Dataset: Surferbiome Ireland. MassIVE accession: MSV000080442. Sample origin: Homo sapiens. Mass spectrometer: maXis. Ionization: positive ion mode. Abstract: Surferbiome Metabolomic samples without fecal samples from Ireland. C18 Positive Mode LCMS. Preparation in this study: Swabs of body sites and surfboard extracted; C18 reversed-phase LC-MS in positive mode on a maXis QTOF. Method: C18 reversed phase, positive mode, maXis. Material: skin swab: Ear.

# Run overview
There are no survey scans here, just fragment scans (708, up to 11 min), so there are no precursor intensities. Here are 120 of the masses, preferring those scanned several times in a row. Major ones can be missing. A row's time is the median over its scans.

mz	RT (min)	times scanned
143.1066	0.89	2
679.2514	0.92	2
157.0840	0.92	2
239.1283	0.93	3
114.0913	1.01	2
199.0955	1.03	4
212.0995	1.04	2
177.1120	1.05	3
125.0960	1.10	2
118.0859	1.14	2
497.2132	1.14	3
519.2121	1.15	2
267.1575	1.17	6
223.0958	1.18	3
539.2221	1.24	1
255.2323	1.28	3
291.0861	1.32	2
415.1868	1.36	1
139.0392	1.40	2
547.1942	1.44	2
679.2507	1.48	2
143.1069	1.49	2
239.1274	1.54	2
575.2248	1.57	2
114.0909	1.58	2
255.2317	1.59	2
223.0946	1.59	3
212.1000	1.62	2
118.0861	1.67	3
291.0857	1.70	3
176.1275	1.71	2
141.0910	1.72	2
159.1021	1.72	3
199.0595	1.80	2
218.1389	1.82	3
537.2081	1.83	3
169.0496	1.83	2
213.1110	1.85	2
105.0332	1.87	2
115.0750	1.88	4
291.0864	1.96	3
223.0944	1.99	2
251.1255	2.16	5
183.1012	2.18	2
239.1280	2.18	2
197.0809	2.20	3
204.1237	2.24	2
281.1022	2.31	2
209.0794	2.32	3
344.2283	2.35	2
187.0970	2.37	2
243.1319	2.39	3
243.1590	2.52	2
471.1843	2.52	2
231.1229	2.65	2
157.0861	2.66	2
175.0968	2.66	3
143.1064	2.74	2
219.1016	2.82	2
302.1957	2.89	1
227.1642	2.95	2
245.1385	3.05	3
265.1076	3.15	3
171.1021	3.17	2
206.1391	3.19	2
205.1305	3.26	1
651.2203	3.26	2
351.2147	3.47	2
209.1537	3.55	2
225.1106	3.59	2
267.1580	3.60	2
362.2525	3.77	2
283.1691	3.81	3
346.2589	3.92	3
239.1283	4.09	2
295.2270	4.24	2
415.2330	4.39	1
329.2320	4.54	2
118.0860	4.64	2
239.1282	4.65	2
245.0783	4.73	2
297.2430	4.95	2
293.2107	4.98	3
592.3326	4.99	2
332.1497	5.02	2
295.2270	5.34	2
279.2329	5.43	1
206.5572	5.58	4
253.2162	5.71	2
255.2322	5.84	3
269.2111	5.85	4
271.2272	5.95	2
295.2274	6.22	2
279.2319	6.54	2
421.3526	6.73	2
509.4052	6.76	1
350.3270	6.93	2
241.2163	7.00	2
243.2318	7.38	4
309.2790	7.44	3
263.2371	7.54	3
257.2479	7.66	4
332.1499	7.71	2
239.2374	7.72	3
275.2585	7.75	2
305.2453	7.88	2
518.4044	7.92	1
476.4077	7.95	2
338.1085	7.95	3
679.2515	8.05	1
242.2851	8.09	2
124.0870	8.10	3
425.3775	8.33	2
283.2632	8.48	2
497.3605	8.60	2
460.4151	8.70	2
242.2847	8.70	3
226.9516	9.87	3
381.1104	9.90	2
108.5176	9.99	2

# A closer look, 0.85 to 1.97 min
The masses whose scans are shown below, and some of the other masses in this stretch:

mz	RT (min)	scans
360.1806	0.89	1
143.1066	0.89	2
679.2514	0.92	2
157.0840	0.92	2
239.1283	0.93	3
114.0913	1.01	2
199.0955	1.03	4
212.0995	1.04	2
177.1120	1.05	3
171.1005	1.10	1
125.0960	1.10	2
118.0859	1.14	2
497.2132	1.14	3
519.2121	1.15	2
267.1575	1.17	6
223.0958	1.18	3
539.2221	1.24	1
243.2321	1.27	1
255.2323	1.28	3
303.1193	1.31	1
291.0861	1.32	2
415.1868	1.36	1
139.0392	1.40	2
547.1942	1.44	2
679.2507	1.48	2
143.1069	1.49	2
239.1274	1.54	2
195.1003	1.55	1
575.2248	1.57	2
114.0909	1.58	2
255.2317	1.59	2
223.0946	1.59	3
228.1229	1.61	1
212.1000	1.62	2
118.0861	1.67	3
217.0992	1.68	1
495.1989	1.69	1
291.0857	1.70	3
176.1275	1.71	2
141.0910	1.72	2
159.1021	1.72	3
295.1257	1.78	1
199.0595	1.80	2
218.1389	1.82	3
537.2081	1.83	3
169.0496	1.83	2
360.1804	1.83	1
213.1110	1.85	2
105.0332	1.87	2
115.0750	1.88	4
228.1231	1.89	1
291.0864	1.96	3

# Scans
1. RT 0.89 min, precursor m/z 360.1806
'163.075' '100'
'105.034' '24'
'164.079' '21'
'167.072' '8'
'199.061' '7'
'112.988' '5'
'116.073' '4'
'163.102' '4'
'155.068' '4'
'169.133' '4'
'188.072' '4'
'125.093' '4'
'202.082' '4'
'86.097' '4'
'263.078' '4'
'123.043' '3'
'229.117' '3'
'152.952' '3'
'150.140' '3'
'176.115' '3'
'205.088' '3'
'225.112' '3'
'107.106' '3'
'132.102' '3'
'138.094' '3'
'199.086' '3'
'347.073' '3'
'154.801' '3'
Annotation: Ion formula C20H26NO5+; adduct and structure open. Estimated probability 0.92.
Assigned peaks: 105.034: C7H5O+ | 163.075: C10H11O2+

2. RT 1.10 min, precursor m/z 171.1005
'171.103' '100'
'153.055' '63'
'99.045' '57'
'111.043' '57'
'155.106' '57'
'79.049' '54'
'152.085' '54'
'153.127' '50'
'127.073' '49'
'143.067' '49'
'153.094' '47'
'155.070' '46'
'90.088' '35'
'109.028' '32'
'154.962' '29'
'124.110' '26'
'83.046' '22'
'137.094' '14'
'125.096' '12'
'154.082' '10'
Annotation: Precursor loses CH2O2 to 125.096. No formula scored well. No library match.

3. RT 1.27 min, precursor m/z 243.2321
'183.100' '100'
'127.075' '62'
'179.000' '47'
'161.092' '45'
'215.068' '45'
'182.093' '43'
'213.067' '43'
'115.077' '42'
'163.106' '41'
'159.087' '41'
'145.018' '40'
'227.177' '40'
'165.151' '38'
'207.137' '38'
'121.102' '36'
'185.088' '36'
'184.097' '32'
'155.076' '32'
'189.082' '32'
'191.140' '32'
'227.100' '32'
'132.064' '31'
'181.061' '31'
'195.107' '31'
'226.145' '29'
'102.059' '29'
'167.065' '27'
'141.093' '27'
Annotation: Ion formula probably C15H31O2+. Some main peaks are unassigned, so the spectrum may be mixed.

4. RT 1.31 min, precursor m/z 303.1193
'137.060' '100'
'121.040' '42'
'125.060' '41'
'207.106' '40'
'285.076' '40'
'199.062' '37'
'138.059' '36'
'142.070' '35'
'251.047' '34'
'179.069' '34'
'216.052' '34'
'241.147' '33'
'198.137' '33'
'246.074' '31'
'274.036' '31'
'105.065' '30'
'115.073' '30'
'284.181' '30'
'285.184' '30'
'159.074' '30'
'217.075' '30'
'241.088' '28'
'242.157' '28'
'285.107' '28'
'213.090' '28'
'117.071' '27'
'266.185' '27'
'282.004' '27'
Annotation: Fragments with one fitting formula: 125.060 C7H9O2+, 105.065 C3H9N2O2+. No formula scored well. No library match.

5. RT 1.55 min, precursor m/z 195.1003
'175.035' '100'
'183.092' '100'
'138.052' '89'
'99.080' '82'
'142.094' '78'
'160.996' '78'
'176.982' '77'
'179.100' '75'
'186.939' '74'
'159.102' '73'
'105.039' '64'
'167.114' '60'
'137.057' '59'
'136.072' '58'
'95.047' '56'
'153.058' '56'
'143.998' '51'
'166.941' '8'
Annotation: Ion formula probably C9H16NaO3+. This ion alone may not settle the call.

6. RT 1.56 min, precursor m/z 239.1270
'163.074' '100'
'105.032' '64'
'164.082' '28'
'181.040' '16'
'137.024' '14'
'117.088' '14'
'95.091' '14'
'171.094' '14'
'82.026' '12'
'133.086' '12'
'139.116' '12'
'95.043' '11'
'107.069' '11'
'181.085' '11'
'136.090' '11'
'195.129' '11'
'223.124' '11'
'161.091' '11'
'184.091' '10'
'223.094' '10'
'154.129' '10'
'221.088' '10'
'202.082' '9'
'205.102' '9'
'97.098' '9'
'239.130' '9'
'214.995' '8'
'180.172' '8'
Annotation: Ion formula C13H19O4+; adduct and structure open. This scan alone may not settle the call.

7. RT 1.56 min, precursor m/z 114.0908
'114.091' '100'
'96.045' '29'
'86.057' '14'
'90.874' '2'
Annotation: Ion formula probably C6H12NO+. This scan alone may not settle the call.

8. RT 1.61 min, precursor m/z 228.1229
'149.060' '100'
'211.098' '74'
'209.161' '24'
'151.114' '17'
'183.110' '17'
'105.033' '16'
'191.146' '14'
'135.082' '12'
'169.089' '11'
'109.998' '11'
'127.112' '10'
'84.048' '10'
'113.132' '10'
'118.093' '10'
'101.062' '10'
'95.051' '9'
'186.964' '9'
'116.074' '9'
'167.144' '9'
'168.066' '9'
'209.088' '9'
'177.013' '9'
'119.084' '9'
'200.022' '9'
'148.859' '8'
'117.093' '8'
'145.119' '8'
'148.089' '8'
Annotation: Ion formula C11H18NO4+; adduct and structure open. Estimated probability 0.96.
Assigned peaks: 105.033: C7H5O+ | 113.132: C8H17+ | 127.112: C8H15O+ | 149.060: C9H9O2+ | 168.066: C8H10NO3+ | 211.098: C11H15O4+

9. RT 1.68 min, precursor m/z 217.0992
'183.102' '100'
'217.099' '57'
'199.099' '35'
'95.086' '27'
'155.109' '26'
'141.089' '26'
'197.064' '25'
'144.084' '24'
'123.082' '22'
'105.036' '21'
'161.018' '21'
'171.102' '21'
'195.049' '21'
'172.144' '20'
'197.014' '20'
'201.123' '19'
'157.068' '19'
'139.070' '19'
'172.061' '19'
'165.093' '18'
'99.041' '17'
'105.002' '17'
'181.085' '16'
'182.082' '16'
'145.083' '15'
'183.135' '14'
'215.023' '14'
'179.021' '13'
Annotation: Fragments with one fitting formula: 95.086 C7H11+. No formula scored well. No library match.

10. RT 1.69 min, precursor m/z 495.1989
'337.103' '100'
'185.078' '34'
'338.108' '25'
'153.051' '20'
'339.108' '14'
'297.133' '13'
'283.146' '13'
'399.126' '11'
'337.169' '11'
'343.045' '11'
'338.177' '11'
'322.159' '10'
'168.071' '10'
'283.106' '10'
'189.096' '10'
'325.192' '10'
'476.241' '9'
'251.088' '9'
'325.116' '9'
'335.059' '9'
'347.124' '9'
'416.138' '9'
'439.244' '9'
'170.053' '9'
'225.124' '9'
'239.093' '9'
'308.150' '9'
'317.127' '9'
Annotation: No formula scored well. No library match.

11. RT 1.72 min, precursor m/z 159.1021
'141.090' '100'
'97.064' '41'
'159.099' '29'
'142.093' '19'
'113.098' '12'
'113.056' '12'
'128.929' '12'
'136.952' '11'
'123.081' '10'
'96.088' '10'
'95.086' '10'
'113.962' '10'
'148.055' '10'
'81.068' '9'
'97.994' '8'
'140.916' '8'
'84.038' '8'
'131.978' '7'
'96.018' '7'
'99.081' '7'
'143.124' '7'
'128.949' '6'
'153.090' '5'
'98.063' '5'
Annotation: C8H15O3+; most likely C8H14O3 as [M+H]+. No structure assigned. This scan alone may not settle the call. Estimated probability 0.92.
Assigned peaks: 95.086: C7H11+ | 97.064: C6H9O+ | 99.081: C6H11O+ | 123.081: C8H11O+ | 141.090: C8H13O2+

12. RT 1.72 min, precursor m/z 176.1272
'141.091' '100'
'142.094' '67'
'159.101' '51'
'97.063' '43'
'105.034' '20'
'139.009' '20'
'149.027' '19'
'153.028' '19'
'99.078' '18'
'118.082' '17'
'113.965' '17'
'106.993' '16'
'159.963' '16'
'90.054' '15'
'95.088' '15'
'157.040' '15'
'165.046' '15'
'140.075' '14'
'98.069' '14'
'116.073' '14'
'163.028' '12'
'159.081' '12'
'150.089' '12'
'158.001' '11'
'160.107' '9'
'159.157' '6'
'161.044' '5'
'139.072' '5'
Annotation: Elutes with scan 11, and together they fit one molecule, C8H14O3, as [M+H]+ there and [M+NH4]+ here. So this ion is probably C8H18NO3+.

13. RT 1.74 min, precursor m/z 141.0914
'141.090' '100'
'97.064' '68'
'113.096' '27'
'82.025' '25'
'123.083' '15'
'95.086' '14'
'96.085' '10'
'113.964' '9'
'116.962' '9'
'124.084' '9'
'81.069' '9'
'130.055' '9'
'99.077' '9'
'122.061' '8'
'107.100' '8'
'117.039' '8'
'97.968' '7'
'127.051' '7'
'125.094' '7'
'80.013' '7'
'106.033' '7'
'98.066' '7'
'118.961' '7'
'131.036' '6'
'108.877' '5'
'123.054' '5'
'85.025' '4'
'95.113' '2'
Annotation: Appears at about the same time as scan 11, and the two masses fit one molecule, C8H14O3, as [M+H]+ there and [M+H-H2O]+ here. The ion is then C8H13O2+.

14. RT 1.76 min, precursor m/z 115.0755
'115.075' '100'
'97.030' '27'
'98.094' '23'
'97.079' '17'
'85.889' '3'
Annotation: C6H11O2+; most likely C6H10O2 as [M+H]+. No structure assigned.

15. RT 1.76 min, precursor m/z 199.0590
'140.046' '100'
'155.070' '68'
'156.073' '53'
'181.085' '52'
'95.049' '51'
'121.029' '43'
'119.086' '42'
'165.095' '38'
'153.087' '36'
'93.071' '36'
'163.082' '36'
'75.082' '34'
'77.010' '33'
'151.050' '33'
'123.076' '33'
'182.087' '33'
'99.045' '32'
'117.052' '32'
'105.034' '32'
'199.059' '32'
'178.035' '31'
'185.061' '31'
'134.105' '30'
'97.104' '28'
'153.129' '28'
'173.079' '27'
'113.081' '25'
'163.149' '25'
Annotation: Precursor loses HCl to 163.082. No formula scored well. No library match.

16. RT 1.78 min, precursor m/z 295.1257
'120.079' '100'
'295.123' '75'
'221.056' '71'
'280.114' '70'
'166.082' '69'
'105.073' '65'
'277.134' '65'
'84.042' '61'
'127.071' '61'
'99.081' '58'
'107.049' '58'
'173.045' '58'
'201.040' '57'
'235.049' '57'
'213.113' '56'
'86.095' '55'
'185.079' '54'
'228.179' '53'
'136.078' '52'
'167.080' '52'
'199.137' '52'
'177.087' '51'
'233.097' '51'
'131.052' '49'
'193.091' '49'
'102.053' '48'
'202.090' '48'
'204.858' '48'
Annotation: Precursor loses C5H7NO3 to 166.082. Fragments with one fitting formula: 99.081 C6H11O+, 86.095 C5H12N+. Often a marker: 86.095 (leucine or isoleucine immonium); isomers are possible. No formula scored well. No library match.

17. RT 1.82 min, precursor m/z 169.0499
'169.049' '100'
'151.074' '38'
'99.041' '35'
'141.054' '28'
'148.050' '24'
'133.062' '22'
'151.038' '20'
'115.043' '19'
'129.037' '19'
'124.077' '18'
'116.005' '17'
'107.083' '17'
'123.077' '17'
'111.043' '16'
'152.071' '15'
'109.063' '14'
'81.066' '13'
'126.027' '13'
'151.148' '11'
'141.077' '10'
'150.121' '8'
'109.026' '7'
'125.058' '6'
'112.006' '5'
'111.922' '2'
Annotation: Ion formula probably C8H9O4+. Some main peaks are unassigned, so the spectrum may be mixed.

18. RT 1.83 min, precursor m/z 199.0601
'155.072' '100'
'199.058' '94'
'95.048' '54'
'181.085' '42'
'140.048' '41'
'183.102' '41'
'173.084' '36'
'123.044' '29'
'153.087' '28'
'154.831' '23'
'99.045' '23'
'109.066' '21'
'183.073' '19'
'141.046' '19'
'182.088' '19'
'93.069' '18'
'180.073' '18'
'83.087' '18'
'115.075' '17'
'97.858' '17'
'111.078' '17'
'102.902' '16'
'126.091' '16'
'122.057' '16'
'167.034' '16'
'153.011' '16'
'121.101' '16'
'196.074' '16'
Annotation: Precursor loses CH4O to 167.034. Fragments with one fitting formula: 109.066 C7H9O+. No formula scored well. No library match.

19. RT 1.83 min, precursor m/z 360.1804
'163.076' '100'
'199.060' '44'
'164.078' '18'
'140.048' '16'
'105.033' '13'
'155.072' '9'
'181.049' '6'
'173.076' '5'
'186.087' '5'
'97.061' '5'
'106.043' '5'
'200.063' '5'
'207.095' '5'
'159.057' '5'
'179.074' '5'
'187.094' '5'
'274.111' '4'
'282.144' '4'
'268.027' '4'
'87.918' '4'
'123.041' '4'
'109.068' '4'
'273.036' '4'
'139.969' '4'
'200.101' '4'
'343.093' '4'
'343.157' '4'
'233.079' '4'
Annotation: Ion formula C20H26NO5+; adduct and structure open. This scan alone may not settle the call. Estimated probability 0.91.
Assigned peaks: 105.033: C7H5O+ | 140.048: C7H8O3+• | 163.076: C10H11O2+ | 181.049: C9H9O4+ | 199.060: C9H11O5+

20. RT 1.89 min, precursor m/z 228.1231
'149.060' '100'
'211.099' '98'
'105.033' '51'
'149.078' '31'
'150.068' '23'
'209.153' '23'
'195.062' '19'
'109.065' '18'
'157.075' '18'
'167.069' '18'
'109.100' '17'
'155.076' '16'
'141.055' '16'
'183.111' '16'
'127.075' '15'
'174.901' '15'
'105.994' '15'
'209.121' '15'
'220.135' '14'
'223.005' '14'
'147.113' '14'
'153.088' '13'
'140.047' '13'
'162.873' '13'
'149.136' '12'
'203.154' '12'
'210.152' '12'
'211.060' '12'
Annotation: Ion formula probably C11H18NO4+.

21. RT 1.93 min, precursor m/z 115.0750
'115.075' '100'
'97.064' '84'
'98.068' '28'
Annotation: Ion formula C6H11O2+; adduct and structure open. This scan alone may not settle the call.

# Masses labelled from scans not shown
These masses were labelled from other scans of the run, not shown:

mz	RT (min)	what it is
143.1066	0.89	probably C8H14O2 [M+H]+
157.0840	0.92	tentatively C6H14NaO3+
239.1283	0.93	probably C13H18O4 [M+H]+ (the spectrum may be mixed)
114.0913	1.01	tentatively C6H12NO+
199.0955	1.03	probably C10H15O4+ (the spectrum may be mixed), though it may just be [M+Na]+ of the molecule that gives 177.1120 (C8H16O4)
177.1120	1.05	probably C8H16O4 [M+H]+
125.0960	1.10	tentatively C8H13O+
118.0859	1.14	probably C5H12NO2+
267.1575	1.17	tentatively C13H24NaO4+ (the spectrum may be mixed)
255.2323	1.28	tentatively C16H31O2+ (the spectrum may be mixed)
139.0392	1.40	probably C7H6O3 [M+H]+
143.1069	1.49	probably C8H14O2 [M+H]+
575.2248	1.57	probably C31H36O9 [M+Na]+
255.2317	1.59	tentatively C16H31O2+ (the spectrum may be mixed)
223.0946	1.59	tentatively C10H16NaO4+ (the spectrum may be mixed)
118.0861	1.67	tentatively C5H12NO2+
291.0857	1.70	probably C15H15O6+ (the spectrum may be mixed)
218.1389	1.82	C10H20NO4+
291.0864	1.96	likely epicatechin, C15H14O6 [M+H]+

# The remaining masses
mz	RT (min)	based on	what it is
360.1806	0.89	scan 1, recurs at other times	C20H26NO5+ (perhaps background, or a peak's tail)
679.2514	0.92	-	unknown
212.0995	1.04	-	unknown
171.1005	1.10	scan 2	unknown
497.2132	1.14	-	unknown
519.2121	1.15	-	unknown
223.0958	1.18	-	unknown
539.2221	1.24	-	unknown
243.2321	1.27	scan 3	tentatively C15H31O2+ (the spectrum may be mixed)
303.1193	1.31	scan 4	unknown
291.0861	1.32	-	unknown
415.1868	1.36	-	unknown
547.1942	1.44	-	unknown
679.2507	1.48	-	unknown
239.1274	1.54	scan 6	probably C13H19O4+
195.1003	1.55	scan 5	tentatively C9H16NaO3+
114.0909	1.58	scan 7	tentatively C6H12NO+
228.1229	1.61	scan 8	C11H18NO4+
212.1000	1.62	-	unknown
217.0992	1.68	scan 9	unknown
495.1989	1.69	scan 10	unknown
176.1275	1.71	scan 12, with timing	probably [M+NH4]+ of the molecule that gives 159.1021 (C8H14O3)
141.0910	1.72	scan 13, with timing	probably [M+H-H2O]+ of the molecule that gives 159.1021 (C8H14O3)
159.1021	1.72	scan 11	probably C8H14O3 [M+H]+
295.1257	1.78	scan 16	unknown
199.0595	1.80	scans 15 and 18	unknown
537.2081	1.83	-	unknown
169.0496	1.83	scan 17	tentatively C8H9O4+ (the spectrum may be mixed)
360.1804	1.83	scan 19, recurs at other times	probably C20H26NO5+ (perhaps background, or a peak's tail)
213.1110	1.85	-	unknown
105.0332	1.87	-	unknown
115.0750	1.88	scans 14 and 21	probably C6H10O2 [M+H]+
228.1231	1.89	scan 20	tentatively C11H18NO4+

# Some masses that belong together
- At 1.72 min, 3 masses probably come from one molecule, C8H14O3: 159.1021 [M+H]+, 176.1275 [M+NH4]+ and 141.0910 [M+H-H2O]+.